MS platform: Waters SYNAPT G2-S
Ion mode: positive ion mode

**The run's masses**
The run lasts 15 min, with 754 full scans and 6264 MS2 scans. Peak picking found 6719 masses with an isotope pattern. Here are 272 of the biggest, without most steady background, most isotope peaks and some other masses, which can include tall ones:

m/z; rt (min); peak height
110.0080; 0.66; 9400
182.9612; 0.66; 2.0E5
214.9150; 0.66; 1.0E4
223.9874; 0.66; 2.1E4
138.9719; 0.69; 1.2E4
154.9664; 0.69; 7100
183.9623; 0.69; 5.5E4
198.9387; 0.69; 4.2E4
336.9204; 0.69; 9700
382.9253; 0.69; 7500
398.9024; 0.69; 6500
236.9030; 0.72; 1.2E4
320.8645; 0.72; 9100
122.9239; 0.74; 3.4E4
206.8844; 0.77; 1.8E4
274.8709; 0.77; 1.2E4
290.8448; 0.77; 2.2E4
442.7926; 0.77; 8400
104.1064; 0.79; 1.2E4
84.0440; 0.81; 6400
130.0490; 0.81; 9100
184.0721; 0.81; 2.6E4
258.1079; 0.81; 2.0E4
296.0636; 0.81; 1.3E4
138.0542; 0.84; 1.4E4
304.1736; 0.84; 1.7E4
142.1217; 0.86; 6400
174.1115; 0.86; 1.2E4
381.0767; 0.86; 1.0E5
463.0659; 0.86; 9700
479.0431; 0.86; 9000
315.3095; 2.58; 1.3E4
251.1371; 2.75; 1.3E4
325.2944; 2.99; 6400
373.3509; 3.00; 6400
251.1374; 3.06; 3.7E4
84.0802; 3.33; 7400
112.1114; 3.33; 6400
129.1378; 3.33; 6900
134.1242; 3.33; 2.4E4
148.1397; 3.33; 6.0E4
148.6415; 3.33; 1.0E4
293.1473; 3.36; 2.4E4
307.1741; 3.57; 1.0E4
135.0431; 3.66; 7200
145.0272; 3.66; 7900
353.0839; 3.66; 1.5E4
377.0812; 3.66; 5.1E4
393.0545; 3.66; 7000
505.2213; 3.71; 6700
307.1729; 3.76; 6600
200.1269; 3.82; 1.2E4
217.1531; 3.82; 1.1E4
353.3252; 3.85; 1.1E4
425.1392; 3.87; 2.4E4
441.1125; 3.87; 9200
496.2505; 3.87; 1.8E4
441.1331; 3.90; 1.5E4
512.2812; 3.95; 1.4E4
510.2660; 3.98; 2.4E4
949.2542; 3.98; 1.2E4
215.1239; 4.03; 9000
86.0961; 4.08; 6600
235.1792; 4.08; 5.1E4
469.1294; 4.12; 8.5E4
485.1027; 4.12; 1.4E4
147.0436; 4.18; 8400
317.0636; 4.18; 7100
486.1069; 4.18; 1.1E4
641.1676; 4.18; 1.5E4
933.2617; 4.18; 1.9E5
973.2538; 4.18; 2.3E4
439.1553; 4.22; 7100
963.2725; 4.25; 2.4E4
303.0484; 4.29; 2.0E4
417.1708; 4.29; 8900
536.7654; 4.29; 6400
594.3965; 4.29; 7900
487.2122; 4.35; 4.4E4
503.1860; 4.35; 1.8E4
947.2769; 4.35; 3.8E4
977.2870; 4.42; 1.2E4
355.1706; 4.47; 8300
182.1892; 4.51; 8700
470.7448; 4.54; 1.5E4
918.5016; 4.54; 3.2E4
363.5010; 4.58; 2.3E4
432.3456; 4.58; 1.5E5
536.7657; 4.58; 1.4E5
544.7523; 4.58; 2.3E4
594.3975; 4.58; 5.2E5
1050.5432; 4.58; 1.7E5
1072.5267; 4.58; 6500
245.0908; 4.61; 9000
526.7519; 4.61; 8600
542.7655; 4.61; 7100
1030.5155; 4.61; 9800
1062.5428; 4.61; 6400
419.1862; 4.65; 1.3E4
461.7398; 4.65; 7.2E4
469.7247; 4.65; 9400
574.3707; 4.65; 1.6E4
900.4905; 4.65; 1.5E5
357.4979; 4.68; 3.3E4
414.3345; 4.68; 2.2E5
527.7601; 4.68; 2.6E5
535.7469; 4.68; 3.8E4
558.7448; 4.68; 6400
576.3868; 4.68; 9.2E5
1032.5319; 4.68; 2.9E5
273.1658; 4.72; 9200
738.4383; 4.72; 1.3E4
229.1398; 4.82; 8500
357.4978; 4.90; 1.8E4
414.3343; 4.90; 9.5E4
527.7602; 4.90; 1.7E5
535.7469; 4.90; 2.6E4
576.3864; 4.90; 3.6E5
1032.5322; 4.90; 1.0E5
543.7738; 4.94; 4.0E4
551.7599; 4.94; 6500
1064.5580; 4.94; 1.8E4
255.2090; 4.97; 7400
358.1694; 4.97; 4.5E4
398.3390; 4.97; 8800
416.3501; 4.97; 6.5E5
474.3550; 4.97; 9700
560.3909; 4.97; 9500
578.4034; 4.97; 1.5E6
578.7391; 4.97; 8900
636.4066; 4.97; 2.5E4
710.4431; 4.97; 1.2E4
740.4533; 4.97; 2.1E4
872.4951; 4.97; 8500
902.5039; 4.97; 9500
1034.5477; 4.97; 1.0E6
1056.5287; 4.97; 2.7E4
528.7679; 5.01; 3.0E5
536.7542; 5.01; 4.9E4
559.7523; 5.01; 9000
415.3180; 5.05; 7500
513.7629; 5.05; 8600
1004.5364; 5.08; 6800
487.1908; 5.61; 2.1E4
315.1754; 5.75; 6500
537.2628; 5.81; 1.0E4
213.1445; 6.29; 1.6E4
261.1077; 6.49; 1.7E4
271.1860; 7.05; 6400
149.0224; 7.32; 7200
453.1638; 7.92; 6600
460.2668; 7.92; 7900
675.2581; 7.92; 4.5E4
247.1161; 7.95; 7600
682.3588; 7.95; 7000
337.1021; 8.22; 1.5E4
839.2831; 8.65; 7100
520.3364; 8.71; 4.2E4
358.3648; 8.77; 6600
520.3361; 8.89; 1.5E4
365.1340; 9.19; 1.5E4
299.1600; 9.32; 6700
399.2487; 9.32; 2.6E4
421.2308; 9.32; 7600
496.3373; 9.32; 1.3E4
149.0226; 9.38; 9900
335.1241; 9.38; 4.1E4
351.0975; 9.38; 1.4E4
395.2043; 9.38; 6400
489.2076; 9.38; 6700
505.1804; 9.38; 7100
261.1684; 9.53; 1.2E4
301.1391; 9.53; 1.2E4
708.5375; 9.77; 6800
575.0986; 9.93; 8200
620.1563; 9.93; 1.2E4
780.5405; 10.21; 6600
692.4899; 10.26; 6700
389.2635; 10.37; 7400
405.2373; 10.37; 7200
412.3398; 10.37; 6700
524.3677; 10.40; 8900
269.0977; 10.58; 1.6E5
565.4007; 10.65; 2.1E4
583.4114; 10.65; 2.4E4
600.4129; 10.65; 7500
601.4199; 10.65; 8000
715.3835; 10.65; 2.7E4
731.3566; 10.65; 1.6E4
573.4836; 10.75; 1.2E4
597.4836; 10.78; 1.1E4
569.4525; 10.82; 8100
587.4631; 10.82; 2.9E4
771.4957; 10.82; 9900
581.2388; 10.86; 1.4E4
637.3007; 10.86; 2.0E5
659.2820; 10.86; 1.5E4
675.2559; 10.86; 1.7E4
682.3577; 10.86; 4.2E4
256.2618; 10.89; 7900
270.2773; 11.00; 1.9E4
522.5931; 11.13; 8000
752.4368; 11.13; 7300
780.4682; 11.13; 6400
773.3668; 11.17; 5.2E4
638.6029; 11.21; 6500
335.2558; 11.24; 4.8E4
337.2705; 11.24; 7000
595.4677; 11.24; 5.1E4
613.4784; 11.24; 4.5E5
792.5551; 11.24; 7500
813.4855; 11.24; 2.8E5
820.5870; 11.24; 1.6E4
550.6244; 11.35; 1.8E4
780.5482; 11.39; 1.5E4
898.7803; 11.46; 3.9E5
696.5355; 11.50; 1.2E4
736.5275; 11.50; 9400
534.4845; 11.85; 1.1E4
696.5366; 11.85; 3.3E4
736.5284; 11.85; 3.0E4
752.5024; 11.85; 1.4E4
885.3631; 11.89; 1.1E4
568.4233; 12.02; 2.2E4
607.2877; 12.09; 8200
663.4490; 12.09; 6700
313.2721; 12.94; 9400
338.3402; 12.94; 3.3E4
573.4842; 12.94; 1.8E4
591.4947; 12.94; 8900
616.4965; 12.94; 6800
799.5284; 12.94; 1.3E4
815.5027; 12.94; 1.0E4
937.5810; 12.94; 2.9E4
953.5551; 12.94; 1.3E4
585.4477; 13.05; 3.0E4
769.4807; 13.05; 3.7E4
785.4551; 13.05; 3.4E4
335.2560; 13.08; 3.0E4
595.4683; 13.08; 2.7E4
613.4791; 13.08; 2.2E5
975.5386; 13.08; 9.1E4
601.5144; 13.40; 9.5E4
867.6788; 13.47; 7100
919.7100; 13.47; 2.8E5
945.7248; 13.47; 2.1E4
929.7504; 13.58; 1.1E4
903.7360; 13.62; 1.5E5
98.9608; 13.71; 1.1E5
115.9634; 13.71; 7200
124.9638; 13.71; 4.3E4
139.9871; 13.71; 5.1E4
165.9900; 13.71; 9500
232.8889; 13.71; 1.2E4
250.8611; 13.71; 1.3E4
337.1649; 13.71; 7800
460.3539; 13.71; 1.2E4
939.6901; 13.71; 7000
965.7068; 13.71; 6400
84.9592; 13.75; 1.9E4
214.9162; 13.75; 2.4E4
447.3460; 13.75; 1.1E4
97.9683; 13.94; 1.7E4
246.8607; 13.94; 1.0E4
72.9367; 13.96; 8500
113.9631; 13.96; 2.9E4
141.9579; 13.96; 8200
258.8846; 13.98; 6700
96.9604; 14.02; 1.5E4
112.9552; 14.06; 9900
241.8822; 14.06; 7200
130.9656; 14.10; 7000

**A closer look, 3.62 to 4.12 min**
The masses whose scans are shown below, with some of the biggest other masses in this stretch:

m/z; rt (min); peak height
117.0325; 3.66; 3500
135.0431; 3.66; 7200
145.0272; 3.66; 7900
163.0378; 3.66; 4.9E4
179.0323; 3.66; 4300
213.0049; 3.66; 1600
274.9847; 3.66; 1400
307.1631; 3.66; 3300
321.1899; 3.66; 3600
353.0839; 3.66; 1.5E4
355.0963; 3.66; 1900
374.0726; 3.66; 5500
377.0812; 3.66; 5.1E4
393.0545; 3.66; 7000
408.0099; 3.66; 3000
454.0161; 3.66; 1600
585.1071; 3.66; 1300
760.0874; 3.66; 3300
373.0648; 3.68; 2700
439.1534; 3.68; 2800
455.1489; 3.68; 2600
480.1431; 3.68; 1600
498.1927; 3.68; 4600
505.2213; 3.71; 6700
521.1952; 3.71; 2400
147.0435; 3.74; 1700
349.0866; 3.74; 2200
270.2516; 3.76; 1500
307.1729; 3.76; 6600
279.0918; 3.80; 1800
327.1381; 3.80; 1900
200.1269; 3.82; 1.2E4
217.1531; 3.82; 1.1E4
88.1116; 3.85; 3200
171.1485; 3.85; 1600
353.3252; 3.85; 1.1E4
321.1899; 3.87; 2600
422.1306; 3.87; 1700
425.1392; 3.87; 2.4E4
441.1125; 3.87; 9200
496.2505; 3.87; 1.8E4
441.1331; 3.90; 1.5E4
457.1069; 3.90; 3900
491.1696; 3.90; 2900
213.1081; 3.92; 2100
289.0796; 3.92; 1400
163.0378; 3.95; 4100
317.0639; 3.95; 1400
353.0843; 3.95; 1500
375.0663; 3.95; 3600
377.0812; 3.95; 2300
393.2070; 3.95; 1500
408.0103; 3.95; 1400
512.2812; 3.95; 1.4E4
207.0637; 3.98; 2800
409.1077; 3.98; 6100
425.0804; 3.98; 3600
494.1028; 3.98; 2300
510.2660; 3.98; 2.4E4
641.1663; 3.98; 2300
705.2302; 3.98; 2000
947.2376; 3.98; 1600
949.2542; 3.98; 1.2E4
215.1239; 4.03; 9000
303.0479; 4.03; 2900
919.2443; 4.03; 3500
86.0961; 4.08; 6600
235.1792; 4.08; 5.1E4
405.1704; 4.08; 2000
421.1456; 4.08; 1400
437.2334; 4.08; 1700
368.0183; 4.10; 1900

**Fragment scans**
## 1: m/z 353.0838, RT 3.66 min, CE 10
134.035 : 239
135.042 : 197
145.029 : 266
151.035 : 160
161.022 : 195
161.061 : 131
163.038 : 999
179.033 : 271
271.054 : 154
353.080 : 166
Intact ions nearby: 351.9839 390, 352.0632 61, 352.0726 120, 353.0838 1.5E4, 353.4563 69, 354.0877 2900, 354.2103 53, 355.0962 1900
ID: C16H17O9+; most likely C16H16O9 as [M+H]+. No structure assigned.
Assigned peaks:
- 134.035 = C8H6O2+•
- 145.029 = C9H5O2+
- 161.022 = C9H5O3+
- 163.038 = C9H7O3+
- 179.033 = C9H7O4+

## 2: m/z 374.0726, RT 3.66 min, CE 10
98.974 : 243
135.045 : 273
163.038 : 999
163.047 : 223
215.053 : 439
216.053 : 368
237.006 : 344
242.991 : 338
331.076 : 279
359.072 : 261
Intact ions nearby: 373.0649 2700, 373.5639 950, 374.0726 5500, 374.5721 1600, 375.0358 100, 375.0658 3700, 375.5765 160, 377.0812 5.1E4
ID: No confident formula. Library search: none.

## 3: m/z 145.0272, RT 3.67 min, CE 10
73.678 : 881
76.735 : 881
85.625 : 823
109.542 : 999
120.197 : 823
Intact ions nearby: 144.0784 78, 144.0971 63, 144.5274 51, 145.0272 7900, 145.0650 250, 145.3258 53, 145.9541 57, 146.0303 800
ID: The ion is C9H5O2+. May be an in-source fragment. Some main peaks are unassigned, so the spectrum may be mixed.

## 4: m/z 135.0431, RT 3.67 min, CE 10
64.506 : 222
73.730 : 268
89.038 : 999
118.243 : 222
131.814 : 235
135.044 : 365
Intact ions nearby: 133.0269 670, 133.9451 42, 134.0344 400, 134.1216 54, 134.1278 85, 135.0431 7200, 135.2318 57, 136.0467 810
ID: The ion is C8H7O2+. May be an in-source fragment.
Assigned peaks:
- 89.038 = C7H5+ (loss of CH2O2)
- 135.044 = precursor

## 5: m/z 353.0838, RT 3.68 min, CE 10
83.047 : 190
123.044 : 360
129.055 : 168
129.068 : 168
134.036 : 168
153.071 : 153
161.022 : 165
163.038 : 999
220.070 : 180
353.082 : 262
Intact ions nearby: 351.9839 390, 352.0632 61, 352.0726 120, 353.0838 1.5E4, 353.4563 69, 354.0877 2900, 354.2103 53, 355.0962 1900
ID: Best ion formula, uncertain: C16H17O9+.
Assigned peaks:
- 123.044 = C7H7O2+
- 129.055 = C6H9O3+
- 134.036 = C8H6O2+•
- 161.022 = C9H5O3+
- 163.038 = C9H7O3+
- 353.082 = precursor

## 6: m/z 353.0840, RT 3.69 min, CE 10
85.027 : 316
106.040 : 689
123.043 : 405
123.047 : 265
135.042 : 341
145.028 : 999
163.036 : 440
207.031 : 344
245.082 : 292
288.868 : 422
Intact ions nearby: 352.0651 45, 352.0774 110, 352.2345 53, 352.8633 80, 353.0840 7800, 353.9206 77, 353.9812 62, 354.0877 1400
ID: Best ion formula, uncertain: C16H17O9+.

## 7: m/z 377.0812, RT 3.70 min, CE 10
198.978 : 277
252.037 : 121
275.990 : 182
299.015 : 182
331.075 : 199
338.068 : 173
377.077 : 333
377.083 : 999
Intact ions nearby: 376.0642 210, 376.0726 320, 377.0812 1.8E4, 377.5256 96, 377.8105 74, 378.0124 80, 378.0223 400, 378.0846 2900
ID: The ion is C16H18NaO9+. This scan alone may not settle the call.

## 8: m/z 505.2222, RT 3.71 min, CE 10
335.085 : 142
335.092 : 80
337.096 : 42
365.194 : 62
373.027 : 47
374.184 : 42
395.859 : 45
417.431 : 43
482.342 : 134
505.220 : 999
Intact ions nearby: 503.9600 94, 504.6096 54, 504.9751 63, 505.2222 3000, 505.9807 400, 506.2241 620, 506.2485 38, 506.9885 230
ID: No confident formula. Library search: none.

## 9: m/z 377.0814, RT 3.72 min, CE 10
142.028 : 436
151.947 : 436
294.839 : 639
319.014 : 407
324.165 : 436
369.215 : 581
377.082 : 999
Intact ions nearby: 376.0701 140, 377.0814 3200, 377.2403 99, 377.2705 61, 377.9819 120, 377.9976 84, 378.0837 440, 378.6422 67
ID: The ion is C16H18NaO9+. This scan alone may not settle the call. Some main peaks are unassigned, so the spectrum may be mixed.

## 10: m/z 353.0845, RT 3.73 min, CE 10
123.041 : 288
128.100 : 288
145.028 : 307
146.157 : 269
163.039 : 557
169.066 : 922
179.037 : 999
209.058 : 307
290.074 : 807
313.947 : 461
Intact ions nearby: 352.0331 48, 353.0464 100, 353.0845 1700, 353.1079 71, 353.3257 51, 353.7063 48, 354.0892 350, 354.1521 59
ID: Best ion formula, uncertain: C16H17O9+. This scan alone may not settle the call. Some main peaks are unassigned, so the spectrum may be mixed.

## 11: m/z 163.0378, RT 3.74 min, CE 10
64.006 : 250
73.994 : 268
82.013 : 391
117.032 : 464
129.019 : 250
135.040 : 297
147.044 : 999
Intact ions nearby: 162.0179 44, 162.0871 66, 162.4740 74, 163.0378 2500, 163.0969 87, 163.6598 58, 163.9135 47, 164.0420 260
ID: The ion is C9H7O3+.

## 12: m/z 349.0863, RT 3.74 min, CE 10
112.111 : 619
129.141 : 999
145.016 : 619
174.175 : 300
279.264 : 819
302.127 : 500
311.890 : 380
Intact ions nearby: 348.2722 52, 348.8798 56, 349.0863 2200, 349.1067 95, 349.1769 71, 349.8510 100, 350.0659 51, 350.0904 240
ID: Best ion formula, uncertain: C15H18NaO8+. This scan alone may not settle the call. Some main peaks are unassigned, so the spectrum may be mixed.

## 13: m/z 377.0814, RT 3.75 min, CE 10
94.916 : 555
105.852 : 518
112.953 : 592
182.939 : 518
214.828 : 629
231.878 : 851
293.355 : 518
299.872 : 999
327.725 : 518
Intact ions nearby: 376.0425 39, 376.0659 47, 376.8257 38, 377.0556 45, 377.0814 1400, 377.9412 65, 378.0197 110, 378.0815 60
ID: The ion is C16H18NaO9+. This scan alone may not settle the call. Some main peaks are unassigned, so the spectrum may be mixed.

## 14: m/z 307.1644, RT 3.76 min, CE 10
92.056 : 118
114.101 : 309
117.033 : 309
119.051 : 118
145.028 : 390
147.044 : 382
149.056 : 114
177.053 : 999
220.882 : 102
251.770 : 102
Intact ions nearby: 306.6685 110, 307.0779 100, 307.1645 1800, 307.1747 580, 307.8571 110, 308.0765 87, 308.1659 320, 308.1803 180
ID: Candidate ion formulas, none certain: C16H23N2O4+ 0.12. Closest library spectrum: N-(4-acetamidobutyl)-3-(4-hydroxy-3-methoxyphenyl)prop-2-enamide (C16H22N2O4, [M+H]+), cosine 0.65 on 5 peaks; too weak to name it.

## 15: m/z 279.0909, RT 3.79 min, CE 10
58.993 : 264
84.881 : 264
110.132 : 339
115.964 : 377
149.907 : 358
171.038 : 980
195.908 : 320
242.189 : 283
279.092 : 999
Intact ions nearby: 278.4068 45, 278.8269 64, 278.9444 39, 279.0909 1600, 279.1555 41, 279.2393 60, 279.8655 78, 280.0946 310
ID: The ion is C18H16OP+. This scan alone may not settle the call. Some main peaks are unassigned, so the spectrum may be mixed.

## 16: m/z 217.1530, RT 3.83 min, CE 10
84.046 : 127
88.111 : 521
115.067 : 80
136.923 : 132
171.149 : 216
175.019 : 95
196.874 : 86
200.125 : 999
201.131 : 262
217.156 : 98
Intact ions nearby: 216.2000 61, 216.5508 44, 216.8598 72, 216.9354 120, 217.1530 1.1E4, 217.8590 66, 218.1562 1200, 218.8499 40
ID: Best ion formula, uncertain: C10H21N2O3+. This spectrum alone may not be enough to confirm it.

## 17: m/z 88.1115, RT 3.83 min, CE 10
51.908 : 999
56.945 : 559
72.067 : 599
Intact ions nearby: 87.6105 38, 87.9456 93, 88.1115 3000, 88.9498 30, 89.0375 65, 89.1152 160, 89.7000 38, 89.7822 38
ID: Appears at about the same time as scan 16, whose fragments include this mass, so it may be a piece broken off in the ion source. From this scan alone: The ion is C5H14N+. Some main peaks are unassigned, so the spectrum may be mixed.

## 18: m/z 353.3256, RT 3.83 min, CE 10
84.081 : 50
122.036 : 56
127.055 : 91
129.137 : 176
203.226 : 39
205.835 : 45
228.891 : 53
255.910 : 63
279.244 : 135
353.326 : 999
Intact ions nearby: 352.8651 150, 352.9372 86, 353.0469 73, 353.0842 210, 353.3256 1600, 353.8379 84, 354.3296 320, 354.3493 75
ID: No confident formula. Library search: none.

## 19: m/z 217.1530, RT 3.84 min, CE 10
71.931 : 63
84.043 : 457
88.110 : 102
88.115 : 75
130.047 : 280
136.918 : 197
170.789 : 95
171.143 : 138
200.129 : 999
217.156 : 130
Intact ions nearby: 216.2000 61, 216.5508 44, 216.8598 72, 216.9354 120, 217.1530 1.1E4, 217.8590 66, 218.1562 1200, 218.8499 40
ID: Best ion formula, uncertain: C10H21N2O3+. This spectrum alone may not be enough to confirm it.
Assigned peaks:
- 84.043 = C4H6NO+
- 200.129 = C10H18NO3+ (loss of NH3)
- 217.156 = precursor
Structure candidates for C10H20N2O3 [M+H]+, most likely first:
- 2-amino-5-oxo-5-(pentylamino)pentanoic acid, CCCCCNC(=O)CCC(N)C(=O)O: 0.13
- CC(C)CCNC(=O)CCC(N)C(=O)O (in silico): 0.06
- 2-amino-5-(2-methylbutylamino)-5-oxopentanoic acid, CCC(C)CNC(=O)CCC(N)C(=O)O (in silico): 0.04
- other: 0.77

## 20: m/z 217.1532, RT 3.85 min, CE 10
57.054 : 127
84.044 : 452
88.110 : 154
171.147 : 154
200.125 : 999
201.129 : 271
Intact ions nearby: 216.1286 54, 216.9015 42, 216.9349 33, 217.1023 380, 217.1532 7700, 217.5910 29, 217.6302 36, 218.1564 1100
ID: Best ion formula, uncertain: C10H21N2O3+. This spectrum alone may not be enough to confirm it.

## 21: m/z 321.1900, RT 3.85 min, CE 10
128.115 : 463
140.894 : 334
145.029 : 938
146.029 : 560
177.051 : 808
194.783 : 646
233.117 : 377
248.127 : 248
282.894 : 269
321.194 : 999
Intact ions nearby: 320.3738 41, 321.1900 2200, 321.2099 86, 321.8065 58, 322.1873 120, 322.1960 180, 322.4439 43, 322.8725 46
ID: C16H25N4O3+; most likely C16H24N4O3 as [M+H]+. No structure assigned.

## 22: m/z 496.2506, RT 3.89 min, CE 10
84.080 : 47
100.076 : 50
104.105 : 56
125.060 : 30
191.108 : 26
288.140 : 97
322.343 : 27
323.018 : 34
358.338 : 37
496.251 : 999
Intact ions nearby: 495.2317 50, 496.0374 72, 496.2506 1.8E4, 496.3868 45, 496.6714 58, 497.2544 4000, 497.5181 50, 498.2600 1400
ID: No confident formula. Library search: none.

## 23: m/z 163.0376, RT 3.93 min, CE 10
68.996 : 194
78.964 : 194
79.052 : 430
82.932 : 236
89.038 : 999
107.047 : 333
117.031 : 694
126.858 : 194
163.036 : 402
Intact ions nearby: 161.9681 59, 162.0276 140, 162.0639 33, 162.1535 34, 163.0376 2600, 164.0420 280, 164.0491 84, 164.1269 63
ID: The ion is C9H7O3+.

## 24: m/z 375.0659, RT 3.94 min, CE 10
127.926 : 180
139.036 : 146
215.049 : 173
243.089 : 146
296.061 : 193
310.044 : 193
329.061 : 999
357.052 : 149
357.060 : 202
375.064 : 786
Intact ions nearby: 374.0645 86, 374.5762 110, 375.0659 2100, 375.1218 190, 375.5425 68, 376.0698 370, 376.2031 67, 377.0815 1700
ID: Precursor loses CH2O2 to 329.061. No confident formula. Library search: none.

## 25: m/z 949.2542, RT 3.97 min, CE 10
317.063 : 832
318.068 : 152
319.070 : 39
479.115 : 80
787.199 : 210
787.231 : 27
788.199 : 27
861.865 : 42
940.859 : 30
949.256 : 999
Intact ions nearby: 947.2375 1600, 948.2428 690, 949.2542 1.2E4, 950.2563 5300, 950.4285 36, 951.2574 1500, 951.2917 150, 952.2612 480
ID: [M]+ of C43H49O24; a weak lead is COc1cc(-c2[o+]c3cc(O)cc(OC4OC(CO)C(O)C(O)C4O)c3cc2OC2OC(COC3OC(C)C(OC(=O)C=Cc4ccc(O)c(O)c4)C(O)C3O)C(O)C(O)C2O)cc(O)c1O or something close to it.
Assigned peaks:
- 317.063 = C16H13O7+
- 479.115 = C22H23O12+
- 949.256 = precursor
Structure candidates for C43H49O24 [M]+, most likely first:
- COc1cc(-c2[o+]c3cc(O)cc(OC4OC(CO)C(O)C(O)C4O)c3cc2OC2OC(COC3OC(C)C(OC(=O)C=Cc4ccc(O)c(O)c4)C(O)C3O)C(O)C(O)C2O)cc(O)c1O: 0.38
- COc1cc(-c2[o+]c3cc(O)cc(OC4OC(CO)C(O)C(O)C4O)c3cc2OC2OC(COC3OC(C)C(O)C(O)C3O)C(O)C(OC(=O)C=Cc3ccc(O)c(O)c3)C2O)cc(O)c1O: 0.06
- other: 0.56

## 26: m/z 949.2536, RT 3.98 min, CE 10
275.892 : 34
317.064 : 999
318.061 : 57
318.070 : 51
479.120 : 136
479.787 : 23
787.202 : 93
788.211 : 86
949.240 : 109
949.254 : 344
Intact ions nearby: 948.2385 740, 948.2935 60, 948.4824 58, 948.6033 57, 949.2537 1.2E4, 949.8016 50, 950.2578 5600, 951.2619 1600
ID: [M]+ of C43H49O24; a weak lead is COc1cc(-c2[o+]c3cc(O)cc(OC4OC(CO)C(O)C(O)C4O)c3cc2OC2OC(COC3OC(C)C(OC(=O)C=Cc4ccc(O)c(O)c4)C(O)C3O)C(O)C(O)C2O)cc(O)c1O or something close to it. Class: Flavonoids.
Assigned peaks:
- 317.064 = C16H13O7+
- 787.202 = C37H39O19+
- 949.254 = precursor
Structure candidates for C43H49O24 [M]+, most likely first:
- COc1cc(-c2[o+]c3cc(O)cc(OC4OC(CO)C(O)C(O)C4O)c3cc2OC2OC(COC3OC(C)C(OC(=O)C=Cc4ccc(O)c(O)c4)C(O)C3O)C(O)C(O)C2O)cc(O)c1O: 0.38
- COc1cc(-c2[o+]c3cc(O)cc(OC4OC(CO)C(O)C(O)C4O)c3cc2OC2OC(COC3OC(C)C(O)C(O)C3O)C(O)C(OC(=O)C=Cc3ccc(O)c(O)c3)C2O)cc(O)c1O: 0.06
- other: 0.56

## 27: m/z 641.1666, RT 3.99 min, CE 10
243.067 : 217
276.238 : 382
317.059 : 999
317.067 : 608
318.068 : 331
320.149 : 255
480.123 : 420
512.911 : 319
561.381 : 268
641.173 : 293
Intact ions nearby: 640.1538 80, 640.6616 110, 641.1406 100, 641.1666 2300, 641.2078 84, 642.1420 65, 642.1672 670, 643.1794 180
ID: Best ion formula, uncertain: C28H33O17+.

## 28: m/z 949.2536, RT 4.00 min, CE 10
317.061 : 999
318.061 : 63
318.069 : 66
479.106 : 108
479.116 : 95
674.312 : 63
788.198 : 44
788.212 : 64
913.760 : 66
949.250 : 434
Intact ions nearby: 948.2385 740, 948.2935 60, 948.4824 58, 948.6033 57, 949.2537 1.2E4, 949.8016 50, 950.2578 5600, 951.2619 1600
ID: Best ion formula, uncertain: C43H49O24+. This scan alone may not settle the call.

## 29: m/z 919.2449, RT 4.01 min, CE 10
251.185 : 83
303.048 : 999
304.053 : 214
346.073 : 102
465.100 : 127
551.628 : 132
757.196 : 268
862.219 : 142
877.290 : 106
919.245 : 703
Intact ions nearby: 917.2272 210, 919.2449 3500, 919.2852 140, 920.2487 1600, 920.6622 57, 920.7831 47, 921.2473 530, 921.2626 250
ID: Likely Delphinidin-3-coumaroyl rutinoside-5-glucoside, CC1OC(OCC2OC(Oc3cc4c(OC5OC(CO)C(O)C(O)C5O)cc(O)cc4[o+]c3-c3cc(O)c(O)c(O)c3)C(O)C(O)C2O)C(O)C(O)C1OC(=O)C=Cc1ccc(O)cc1 or a close isomer (C42H47O23, [M]+).
Assigned peaks:
- 251.185 = C12H27O5+
- 303.048 = C15H11O7+
- 465.100 = C21H21O12+
- 757.196 = C36H37O18+
- 862.219 = C39H42O22+•
- 919.245 = precursor
Structure candidates for C42H47O23 [M]+, most likely first:
- Delphinidin-3-coumaroyl rutinoside-5-glucoside, CC1OC(OCC2OC(Oc3cc4c(OC5OC(CO)C(O)C(O)C5O)cc(O)cc4[o+]c3-c3cc(O)c(O)c(O)c3)C(O)C(O)C2O)C(O)C(O)C1OC(=O)C=Cc1ccc(O)cc1: 0.43
- CC1OC(OCC2OC(Oc3cc4c(OC5OC(O)C(O)C(O)C5CO)cc(O)cc4[o+]c3-c3cc(O)c(O)c(O)c3)C(O)C(O)C2O)C(O)C(O)C1OC(=O)C=Cc1ccc(O)cc1: 0.08
- CC1OC(OCC2OC(Oc3cc4c(OC5OC(CO)C(O)C(O)C5O)cc(O)cc4[o+]c3-c3cc(O)c(O)c(O)c3)C(O)C(OC(=O)C=Cc3ccc(O)cc3)C2O)C(O)C(O)C1O: 0.06
- CC1OC(OCC2OC(Oc3cc4c(OC5OC(CO)C(O)C(O)C5O)cc(O)cc4[o+]c3-c3cc(O)c(O)c(O)c3)C(O)C(O)C2O)C(O)C(OC(=O)C=Cc2ccc(O)cc2)C1O: 0.05
- other: 0.38

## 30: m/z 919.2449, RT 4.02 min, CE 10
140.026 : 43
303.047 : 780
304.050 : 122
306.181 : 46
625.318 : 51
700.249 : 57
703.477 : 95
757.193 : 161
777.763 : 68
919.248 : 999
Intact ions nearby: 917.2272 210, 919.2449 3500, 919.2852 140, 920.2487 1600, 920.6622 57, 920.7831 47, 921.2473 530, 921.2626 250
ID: Best ion formula, uncertain: C42H47O23+.

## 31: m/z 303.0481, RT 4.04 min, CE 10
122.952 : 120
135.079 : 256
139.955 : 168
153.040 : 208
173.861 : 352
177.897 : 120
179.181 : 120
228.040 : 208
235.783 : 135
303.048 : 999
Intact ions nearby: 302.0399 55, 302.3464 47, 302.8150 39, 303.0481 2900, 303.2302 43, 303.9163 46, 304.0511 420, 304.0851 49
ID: Appears at about the same time as scan 29, whose fragments include this mass, so it may be a piece broken off in the ion source. Without that clue: Best ion formula, uncertain: C15H11O7+. May be an in-source fragment.

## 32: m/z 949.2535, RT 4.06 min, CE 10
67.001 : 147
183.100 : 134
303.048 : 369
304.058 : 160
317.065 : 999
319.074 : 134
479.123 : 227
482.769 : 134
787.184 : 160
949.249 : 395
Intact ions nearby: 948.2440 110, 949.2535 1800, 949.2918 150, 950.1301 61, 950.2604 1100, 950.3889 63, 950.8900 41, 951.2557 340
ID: [M]+ of C43H49O24; a weak lead is COc1cc(-c2[o+]c3cc(O)cc(OC4OC(CO)C(O)C(O)C4O)c3cc2OC2OC(COC3OC(C)C(OC(=O)C=Cc4ccc(O)c(O)c4)C(O)C3O)C(O)C(O)C2O)cc(O)c1O or something close to it.
Assigned peaks:
- 183.100 = C10H15O3+
- 303.048 = C15H11O7+
- 304.058 = C15H12O7+•
- 317.065 = C16H13O7+
- 787.184 = C40H35O17+
- 949.249 = precursor
Structure candidates for C43H49O24 [M]+, most likely first:
- COc1cc(-c2[o+]c3cc(O)cc(OC4OC(CO)C(O)C(O)C4O)c3cc2OC2OC(COC3OC(C)C(OC(=O)C=Cc4ccc(O)c(O)c4)C(O)C3O)C(O)C(O)C2O)cc(O)c1O: 0.38
- COc1cc(-c2[o+]c3cc(O)cc(OC4OC(CO)C(O)C(O)C4O)c3cc2OC2OC(COC3OC(C)C(O)C(O)C3O)C(O)C(OC(=O)C=Cc3ccc(O)c(O)c3)C2O)cc(O)c1O: 0.31
- other: 0.31

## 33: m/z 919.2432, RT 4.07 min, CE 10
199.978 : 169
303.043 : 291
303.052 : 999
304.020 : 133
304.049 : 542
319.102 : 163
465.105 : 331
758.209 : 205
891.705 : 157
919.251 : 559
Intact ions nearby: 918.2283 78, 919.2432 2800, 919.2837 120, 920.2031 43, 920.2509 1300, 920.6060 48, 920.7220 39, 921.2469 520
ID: Best ion formula, uncertain: C42H47O23+.

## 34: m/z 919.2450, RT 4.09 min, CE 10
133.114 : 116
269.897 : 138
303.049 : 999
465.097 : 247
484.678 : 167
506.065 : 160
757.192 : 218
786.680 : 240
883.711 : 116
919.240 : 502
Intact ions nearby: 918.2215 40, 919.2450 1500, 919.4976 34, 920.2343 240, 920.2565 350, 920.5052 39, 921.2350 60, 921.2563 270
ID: Best ion formula, uncertain: C42H47O23+.

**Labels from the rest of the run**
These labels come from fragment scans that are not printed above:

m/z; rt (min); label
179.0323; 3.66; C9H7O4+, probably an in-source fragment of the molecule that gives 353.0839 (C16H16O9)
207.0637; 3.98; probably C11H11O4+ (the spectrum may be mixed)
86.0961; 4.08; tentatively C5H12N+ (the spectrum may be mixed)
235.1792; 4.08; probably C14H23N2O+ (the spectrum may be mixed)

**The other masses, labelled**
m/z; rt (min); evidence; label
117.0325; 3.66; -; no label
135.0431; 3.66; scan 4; probably C8H7O2+
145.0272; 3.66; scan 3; probably C9H5O2+ (the spectrum may be mixed)
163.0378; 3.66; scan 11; probably C9H7O3+
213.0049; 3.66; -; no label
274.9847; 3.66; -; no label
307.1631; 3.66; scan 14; no label
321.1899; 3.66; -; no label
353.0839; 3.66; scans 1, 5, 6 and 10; probably C16H16O9 [M+H]+
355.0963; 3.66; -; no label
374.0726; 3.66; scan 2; no label
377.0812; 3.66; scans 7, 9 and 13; probably C16H18NaO9+
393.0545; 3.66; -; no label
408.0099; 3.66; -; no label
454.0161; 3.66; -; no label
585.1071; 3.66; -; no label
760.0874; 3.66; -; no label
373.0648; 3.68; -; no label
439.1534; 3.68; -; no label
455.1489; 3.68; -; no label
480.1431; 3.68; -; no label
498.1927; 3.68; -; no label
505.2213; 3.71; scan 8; no label
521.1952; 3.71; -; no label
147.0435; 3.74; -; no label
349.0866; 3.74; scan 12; tentatively C15H18NaO8+ (the spectrum may be mixed)
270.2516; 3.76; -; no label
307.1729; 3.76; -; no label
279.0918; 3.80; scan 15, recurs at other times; probably C18H16OP+ (the spectrum may be mixed) (perhaps background, or a peak's tail)
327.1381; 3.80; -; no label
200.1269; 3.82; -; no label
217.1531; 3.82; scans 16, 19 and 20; tentatively C10H21N2O3+
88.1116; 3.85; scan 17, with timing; C5H14N+, probably an in-source fragment of the molecule that gives 217.1531 (tentatively C10H21N2O3+)
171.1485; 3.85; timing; probably an in-source fragment of the molecule that gives 217.1531 (tentatively C10H21N2O3+)
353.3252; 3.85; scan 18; no label
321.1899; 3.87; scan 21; probably C16H24N4O3 [M+H]+
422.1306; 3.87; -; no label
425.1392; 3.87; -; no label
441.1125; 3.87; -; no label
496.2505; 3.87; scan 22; no label
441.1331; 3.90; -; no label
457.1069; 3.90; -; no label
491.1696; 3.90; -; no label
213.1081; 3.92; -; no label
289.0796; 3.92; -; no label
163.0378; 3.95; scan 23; probably C9H7O3+
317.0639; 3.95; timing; probably an in-source fragment of the molecule that gives 949.2542 (C43H49O24)
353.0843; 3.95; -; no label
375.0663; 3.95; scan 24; no label
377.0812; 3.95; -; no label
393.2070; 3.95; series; probably a PEG-type polymer or detergent, in a series with steps of C2H4O
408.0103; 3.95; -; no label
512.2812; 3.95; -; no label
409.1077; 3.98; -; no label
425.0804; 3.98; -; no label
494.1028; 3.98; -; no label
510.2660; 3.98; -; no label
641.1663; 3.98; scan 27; tentatively C28H33O17+
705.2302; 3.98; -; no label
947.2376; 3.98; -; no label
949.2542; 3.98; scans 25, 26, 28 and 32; tentatively COc1cc(-c2[o+]c3cc(O)cc(OC4OC(CO)C(O)C(O)C4O)c3cc2OC2OC(COC3OC(C)C(OC(=O)C=Cc4ccc(O)c(O)c4)C(O)C3O)C(O)C(O)C2O)cc(O)c1O or an isomer, C43H49O24 [M]+
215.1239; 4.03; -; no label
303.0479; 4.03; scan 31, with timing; C15H11O7+, probably an in-source fragment of the molecule that gives 919.2443 (C42H47O23)
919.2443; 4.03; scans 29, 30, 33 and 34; likely Delphinidin-3-coumaroyl rutinoside-5-glucoside or an isomer, C42H47O23 [M]+
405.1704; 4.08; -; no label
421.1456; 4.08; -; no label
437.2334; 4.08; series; probably a PEG-type polymer or detergent, in a series with steps of C2H4O
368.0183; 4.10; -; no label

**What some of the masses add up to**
- At 3.66 min, 2 masses probably come from one molecule, C16H16O9: 353.0839 [M+H]+ and 179.0323 fragment.
- At 3.98 min, 2 masses probably come from one molecule, tentatively COc1cc(-c2[o+]c3cc(O)cc(OC4OC(CO)C(O)C(O)C4O)c3cc2OC2OC(COC3OC(C)C(OC(=O)C=Cc4ccc(O)c(O)c4)C(O)C3O)C(O)C(O)C2O)cc(O)c1O or an isomer (C43H49O24): 949.2542 [M]+ and 317.0639 fragment.
- At 4.03 min, 2 masses probably come from one molecule, likely Delphinidin-3-coumaroyl rutinoside-5-glucoside or an isomer (C42H47O23): 919.2443 [M]+ and 303.0479 fragment.